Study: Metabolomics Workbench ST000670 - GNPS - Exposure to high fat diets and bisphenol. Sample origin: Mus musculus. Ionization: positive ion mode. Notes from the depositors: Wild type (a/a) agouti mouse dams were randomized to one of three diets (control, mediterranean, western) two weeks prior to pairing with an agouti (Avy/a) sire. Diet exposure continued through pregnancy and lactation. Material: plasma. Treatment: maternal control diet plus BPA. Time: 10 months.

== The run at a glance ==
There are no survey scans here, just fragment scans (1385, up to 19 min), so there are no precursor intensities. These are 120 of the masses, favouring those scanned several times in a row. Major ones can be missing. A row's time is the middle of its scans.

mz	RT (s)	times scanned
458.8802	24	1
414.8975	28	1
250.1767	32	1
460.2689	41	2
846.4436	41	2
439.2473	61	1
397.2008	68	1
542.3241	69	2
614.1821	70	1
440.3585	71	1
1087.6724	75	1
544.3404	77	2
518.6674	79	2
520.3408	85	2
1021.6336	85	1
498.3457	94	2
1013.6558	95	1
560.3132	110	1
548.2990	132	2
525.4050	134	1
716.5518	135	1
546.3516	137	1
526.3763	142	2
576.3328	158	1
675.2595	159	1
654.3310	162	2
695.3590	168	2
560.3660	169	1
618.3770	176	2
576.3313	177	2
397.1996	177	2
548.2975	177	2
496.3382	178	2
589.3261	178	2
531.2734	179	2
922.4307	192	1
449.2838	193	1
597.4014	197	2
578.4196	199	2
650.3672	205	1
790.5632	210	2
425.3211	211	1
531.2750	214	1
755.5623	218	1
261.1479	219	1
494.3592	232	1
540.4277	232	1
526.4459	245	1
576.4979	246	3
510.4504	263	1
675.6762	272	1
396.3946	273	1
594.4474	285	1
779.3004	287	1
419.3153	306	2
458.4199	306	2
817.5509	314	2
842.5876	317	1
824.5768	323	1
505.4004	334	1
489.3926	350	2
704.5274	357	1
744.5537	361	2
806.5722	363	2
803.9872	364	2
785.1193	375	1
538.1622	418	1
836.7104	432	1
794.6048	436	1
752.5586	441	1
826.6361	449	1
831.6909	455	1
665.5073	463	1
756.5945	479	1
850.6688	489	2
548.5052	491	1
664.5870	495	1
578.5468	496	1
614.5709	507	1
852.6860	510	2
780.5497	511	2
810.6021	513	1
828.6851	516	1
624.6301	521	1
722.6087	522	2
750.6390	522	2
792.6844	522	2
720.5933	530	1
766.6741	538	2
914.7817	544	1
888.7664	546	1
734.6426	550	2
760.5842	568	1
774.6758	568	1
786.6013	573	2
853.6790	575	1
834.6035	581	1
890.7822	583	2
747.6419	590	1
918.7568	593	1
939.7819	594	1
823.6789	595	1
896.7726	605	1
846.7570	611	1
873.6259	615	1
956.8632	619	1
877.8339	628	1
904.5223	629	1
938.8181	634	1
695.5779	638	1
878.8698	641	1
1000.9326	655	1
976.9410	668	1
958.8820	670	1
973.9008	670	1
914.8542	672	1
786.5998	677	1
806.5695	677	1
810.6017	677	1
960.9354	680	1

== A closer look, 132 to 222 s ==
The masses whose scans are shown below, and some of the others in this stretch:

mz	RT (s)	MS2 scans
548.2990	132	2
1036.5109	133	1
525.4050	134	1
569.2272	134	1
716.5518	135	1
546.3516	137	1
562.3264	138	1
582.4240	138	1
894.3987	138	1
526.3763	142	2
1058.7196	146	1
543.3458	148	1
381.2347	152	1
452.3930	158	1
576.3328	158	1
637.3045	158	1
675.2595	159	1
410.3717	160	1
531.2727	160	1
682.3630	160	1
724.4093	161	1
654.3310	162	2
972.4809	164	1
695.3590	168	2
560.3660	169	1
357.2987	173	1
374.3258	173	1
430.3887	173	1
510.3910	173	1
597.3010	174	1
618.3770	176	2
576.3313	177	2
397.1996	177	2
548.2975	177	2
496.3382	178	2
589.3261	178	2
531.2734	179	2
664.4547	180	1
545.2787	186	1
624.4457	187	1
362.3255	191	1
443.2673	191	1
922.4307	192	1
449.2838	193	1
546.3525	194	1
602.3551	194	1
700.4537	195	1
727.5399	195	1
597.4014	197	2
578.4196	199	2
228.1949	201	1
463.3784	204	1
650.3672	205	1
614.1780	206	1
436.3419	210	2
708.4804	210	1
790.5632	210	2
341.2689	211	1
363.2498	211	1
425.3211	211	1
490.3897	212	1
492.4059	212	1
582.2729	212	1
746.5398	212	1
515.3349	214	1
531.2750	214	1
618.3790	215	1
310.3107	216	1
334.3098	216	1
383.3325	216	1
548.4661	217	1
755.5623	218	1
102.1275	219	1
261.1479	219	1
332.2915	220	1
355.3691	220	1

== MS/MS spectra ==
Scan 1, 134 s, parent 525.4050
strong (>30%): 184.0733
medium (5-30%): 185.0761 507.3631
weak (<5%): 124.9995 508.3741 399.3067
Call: Tentative formulas, best first: C26H58N2O6P+ 0.08.

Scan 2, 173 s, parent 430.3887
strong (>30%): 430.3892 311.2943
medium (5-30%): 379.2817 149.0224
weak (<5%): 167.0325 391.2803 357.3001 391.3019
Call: Tentative formulas, best first: C25H52NO4+ 0.74.

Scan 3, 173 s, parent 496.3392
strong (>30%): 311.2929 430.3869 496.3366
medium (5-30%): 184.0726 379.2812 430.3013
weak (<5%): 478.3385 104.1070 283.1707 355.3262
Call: The ion is C24H51NO7P+. A better scan would help confirm this.
Peak formulas, by exact mass: 184.0726 C5H15NO4P+; 311.2929 C20H39O2+; 379.2812 C23H39O4+; 496.3366 precursor

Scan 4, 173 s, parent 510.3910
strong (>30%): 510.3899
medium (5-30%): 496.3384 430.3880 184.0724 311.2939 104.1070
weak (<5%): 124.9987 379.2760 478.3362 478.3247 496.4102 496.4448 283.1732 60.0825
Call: Best ion formula, uncertain: C26H57NO6P+. Class: Glycerophospholipids.
Peak formulas, by exact mass: 104.1070 C5H14NO+; 124.9987 C2H6O4P+; 184.0724 C5H15NO4P+; 311.2939 C20H39O2+; 510.3899 precursor

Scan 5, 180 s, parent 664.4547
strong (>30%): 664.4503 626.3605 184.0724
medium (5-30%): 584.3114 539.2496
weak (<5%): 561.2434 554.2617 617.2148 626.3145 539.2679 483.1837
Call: Best ion formula, uncertain: C34H67NO9P+.

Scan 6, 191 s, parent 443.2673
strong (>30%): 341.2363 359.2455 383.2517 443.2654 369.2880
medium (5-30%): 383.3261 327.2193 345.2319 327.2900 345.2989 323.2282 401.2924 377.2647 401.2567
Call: The ion is C25H41NaO3P+. Possibly formed in the source.

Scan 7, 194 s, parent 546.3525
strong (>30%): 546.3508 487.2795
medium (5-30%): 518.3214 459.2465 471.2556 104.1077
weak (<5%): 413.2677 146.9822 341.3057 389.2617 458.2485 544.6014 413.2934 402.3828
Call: C26H54NNaO7P+; most likely C26H54NO7P as [M+Na]+. No structure assigned. Class: Glycerophospholipids.
Peak formulas, by exact mass: 104.1077 C5H14NO+; 146.9822 C2H5NaO4P+; 341.3057 C21H41O3+; 459.2465 C21H41NaO7P+ (loss of C5H13N); 487.2795 C23H45NaO7P+ (loss of C3H9N); 518.3214 C24H50NNaO7P+ (loss of C2H4); 546.3508 precursor

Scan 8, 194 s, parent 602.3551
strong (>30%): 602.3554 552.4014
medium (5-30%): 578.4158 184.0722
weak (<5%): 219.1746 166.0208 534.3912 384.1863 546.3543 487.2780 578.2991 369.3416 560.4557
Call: The ion is C34H49N3NaO5+. A better scan would help confirm this.

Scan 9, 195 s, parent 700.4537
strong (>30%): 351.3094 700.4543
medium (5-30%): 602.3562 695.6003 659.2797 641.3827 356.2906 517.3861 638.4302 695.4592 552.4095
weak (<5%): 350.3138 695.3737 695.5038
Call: Likely the lipid PC 27:1;O (C35H68NO9P, [M+Na]+). A better scan would help confirm this.
Peak formulas, by exact mass: 356.2906 C22H39NNaO+; 641.3827 C32H59NaO9P+ (loss of C3H9N); 700.4543 precursor

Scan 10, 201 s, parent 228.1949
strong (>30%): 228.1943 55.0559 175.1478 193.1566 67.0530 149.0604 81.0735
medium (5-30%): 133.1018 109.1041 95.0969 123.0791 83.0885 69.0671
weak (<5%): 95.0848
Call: Best ion formula, uncertain: C13H26NO2+.

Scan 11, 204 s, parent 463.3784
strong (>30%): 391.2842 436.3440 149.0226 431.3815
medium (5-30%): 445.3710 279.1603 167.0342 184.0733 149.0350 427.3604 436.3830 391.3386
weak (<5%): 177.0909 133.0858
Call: C29H51O4+; most likely C29H50O4 as [M+H]+. No structure assigned.
Peak formulas, by exact mass: 149.0226 C8H5O3+; 167.0342 C8H7O4+; 279.1603 C16H23O4+; 391.2842 C24H39O4+ (loss of C5H12); 391.3386 C29H43+

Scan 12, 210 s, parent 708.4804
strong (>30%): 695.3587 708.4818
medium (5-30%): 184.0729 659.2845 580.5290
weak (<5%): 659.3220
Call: Best ion formula, uncertain: C36H71NO10P+.

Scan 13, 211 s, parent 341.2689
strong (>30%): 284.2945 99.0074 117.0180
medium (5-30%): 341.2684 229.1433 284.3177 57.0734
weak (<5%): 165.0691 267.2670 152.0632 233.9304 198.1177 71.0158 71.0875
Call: C20H37O4+; most likely C20H36O4 as [M+H]+. No structure assigned.

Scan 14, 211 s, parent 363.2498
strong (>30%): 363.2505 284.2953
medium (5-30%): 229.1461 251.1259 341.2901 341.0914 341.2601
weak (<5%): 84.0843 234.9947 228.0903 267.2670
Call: Comes out with scan 13, and together they fit one molecule, C20H36O4, as [M+H]+ there and [M+Na]+ here. The ion is then C20H36NaO4+.

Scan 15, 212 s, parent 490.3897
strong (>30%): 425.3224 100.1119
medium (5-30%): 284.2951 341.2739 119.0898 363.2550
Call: Best ion formula, uncertain: C30H52NO4+. A better scan would help confirm this. Some main peaks are unassigned, so the spectrum may be mixed.

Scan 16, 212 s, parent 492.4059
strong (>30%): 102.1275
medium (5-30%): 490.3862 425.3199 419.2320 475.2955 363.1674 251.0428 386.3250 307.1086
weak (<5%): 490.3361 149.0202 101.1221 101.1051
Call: Best ion formula, uncertain: C30H54NO4+. A better scan would help confirm this.

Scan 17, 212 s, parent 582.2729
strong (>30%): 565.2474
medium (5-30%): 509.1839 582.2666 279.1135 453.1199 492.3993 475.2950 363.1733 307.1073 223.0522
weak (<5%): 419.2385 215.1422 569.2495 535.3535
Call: Best ion formula, uncertain: C29H46NO7P2+.
Peak formulas, by exact mass: 215.1422 C15H19O+; 223.0522 C11H12O3P+; 363.1733 C20H28O4P+; 453.1199 C21H27O7P2+; 475.2950 C28H44O4P+; 509.1839 C25H35O7P2+ (loss of C4H11N); 565.2474 C29H43O7P2+ (loss of NH3)

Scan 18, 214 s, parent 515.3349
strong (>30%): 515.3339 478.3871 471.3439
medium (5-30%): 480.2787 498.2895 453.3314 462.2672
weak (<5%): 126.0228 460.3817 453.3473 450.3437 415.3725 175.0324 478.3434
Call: Best ion formula, uncertain: C29H48NaO6+. A better scan would help confirm this.

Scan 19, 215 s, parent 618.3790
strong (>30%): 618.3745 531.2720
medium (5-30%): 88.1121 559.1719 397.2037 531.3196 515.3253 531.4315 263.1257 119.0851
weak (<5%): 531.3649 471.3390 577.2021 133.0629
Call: By mass alone: 119.0851 C9H11+, 88.1121 C5H14N+.

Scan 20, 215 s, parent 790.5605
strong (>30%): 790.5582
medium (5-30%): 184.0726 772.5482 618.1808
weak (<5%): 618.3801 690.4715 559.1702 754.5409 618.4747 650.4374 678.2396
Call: Best ion formula, uncertain: C42H81NO10P+. Class: Glycerophospholipids.
Peak formulas, by exact mass: 184.0726 C5H15NO4P+; 618.3801 C31H57NO9P+; 690.4715 C36H69NO9P+; 754.5409 C42H77NO8P+ (loss of 2 H2O); 772.5482 C42H79NO9P+ (loss of H2O); 790.5582 precursor

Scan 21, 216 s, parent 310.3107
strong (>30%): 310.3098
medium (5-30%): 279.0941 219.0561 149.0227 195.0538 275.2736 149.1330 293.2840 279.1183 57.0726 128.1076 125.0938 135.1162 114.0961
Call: The ion is C20H40NO+. A better scan would help confirm this.

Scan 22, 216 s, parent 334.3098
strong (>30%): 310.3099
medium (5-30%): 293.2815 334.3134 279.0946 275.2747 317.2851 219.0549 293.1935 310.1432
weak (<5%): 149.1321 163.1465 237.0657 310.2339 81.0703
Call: Best ion formula, uncertain: C22H40NO+. A better scan would help confirm this.

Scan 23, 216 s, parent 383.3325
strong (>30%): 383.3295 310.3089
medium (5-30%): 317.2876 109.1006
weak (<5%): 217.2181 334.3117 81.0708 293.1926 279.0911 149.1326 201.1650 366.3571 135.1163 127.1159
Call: By mass alone: 149.1326 C11H17+, 109.1006 C8H13+, 81.0708 C6H9+.

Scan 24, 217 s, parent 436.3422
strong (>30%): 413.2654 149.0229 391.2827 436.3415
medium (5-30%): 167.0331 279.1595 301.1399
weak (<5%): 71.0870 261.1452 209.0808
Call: C26H46NO4+; most likely C26H42O4 as [M+NH4]+. No structure assigned. Class: Benzene and substituted derivatives. A better scan would help confirm this.
Peak formulas, by exact mass: 149.0229 C8H5O3+; 167.0331 C8H7O4+; 279.1595 C16H23O4+; 391.2827 C24H39O4+ (loss of C2H7N); 436.3415 precursor

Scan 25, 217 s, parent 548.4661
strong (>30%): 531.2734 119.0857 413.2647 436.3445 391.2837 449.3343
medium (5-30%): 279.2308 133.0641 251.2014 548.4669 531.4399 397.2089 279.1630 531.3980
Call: Losses from the precursor: NH3 to 531.4399. By mass alone: 119.0857 C9H11+.

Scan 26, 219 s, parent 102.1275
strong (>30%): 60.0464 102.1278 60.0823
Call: Best ion formula, uncertain: C6H16N+.

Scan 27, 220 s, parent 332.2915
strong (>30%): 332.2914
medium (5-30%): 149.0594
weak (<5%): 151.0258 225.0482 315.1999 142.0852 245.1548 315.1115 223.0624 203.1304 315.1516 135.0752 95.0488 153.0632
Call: Best ion formula, uncertain: C20H39NNaO+. A better scan would help confirm this.

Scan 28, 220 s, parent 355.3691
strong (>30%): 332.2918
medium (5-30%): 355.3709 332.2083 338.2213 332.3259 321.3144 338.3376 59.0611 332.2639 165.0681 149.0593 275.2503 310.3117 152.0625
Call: Best ion formula, uncertain: C22H47N2O+. A better scan would help confirm this. Some main peaks are unassigned, so the spectrum may be mixed.

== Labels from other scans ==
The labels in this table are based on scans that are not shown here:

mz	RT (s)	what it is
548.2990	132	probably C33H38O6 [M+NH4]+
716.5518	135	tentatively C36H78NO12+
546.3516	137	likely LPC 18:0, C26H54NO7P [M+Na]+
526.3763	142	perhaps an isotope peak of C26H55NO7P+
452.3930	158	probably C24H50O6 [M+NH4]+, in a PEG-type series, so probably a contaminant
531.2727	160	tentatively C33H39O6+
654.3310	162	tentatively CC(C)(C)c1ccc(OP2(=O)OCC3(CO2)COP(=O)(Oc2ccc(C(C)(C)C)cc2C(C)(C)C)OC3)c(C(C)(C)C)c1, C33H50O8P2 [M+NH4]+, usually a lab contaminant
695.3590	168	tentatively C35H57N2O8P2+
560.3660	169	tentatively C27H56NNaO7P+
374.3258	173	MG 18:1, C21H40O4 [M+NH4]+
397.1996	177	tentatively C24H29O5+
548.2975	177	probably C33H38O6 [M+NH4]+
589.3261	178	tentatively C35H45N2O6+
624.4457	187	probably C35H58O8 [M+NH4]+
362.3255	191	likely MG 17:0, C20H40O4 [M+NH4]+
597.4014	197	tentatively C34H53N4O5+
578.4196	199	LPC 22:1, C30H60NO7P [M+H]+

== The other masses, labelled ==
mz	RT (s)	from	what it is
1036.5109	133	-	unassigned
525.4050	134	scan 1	unassigned
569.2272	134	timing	probably [M+K]+ of the molecule that gives 548.2990 (C33H38O6)
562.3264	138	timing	probably [M+K]+ of the molecule that gives 546.3516 (likely LPC 18:0)
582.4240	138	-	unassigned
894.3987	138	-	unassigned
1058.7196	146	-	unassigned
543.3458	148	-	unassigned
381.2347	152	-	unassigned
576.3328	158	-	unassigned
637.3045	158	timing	probably [M+H]+ of the molecule that gives 654.3310 (C33H50O8P2), usually a lab contaminant
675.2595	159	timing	probably [M+K]+ of the molecule that gives 654.3310 (C33H50O8P2), usually a lab contaminant
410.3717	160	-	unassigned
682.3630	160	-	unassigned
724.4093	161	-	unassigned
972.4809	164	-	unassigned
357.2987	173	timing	probably [M+H]+ of the molecule that gives 374.3258 (MG 18:1)
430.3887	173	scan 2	unassigned
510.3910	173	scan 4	tentatively C26H57NO6P+
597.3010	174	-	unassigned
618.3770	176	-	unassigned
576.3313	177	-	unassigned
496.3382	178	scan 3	probably C24H51NO7P+
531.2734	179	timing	probably [M+H]+ of the molecule that gives 548.2975 (C33H38O6)
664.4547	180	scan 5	tentatively C34H67NO9P+
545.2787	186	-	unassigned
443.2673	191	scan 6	probably C25H41NaO3P+
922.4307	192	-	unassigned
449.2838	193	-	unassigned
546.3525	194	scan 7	probably C26H54NO7P [M+Na]+
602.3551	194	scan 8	probably C34H49N3NaO5+
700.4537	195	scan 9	likely PC 27:1;O, C35H68NO9P [M+Na]+
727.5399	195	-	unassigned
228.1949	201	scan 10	tentatively C13H26NO2+
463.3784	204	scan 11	probably C29H50O4 [M+H]+
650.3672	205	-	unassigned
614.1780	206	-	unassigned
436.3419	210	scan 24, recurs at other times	probably C26H42O4 [M+NH4]+ (perhaps background, or a peak's tail)
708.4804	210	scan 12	tentatively C36H71NO10P+
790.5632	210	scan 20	tentatively C42H81NO10P+
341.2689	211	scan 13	probably C20H36O4 [M+H]+
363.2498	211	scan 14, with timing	probably [M+Na]+ of the molecule that gives 341.2689 (C20H36O4)
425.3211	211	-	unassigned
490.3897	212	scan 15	tentatively C30H52NO4+ (the spectrum may be mixed)
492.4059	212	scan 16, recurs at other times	tentatively C30H54NO4+ (perhaps background, or a peak's tail)
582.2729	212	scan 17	tentatively C29H46NO7P2+
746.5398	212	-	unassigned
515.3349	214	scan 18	tentatively C29H48NaO6+
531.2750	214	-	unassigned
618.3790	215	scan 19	unassigned
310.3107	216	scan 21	probably C20H40NO+
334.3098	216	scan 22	tentatively C22H40NO+
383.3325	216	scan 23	unassigned
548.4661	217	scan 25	unassigned
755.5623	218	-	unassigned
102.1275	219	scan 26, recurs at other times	tentatively C6H16N+ (perhaps background, or a peak's tail)
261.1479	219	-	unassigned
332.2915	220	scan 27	tentatively C20H39NNaO+
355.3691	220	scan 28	tentatively C22H47N2O+ (the spectrum may be mixed)

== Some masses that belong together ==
- At 132 s, 2 masses probably come from one molecule, C33H38O6: 548.2990 [M+NH4]+ and 569.2272 [M+K]+.
- At 137 s, 2 masses probably come from one molecule, likely LPC 18:0 (C26H54NO7P): 546.3516 [M+Na]+ and 562.3264 [M+K]+.
- At 162 s, 3 masses probably come from one molecule, tentatively CC(C)(C)c1ccc(OP2(=O)OCC3(CO2)COP(=O)(Oc2ccc(C(C)(C)C)cc2C(C)(C)C)OC3)c(C(C)(C)C)c1 (C33H50O8P2), usually a lab contaminant: 654.3310 [M+NH4]+, 637.3045 [M+H]+ and 675.2595 [M+K]+.
- At 173 s, 2 masses probably come from one molecule, MG 18:1 (C21H40O4): 374.3258 [M+NH4]+ and 357.2987 [M+H]+.
- At 177 s, 2 masses probably come from one molecule, C33H38O6: 548.2975 [M+NH4]+ and 531.2734 [M+H]+.
- At 211 s, 2 masses probably come from one molecule, C20H36O4: 341.2689 [M+H]+ and 363.2498 [M+Na]+.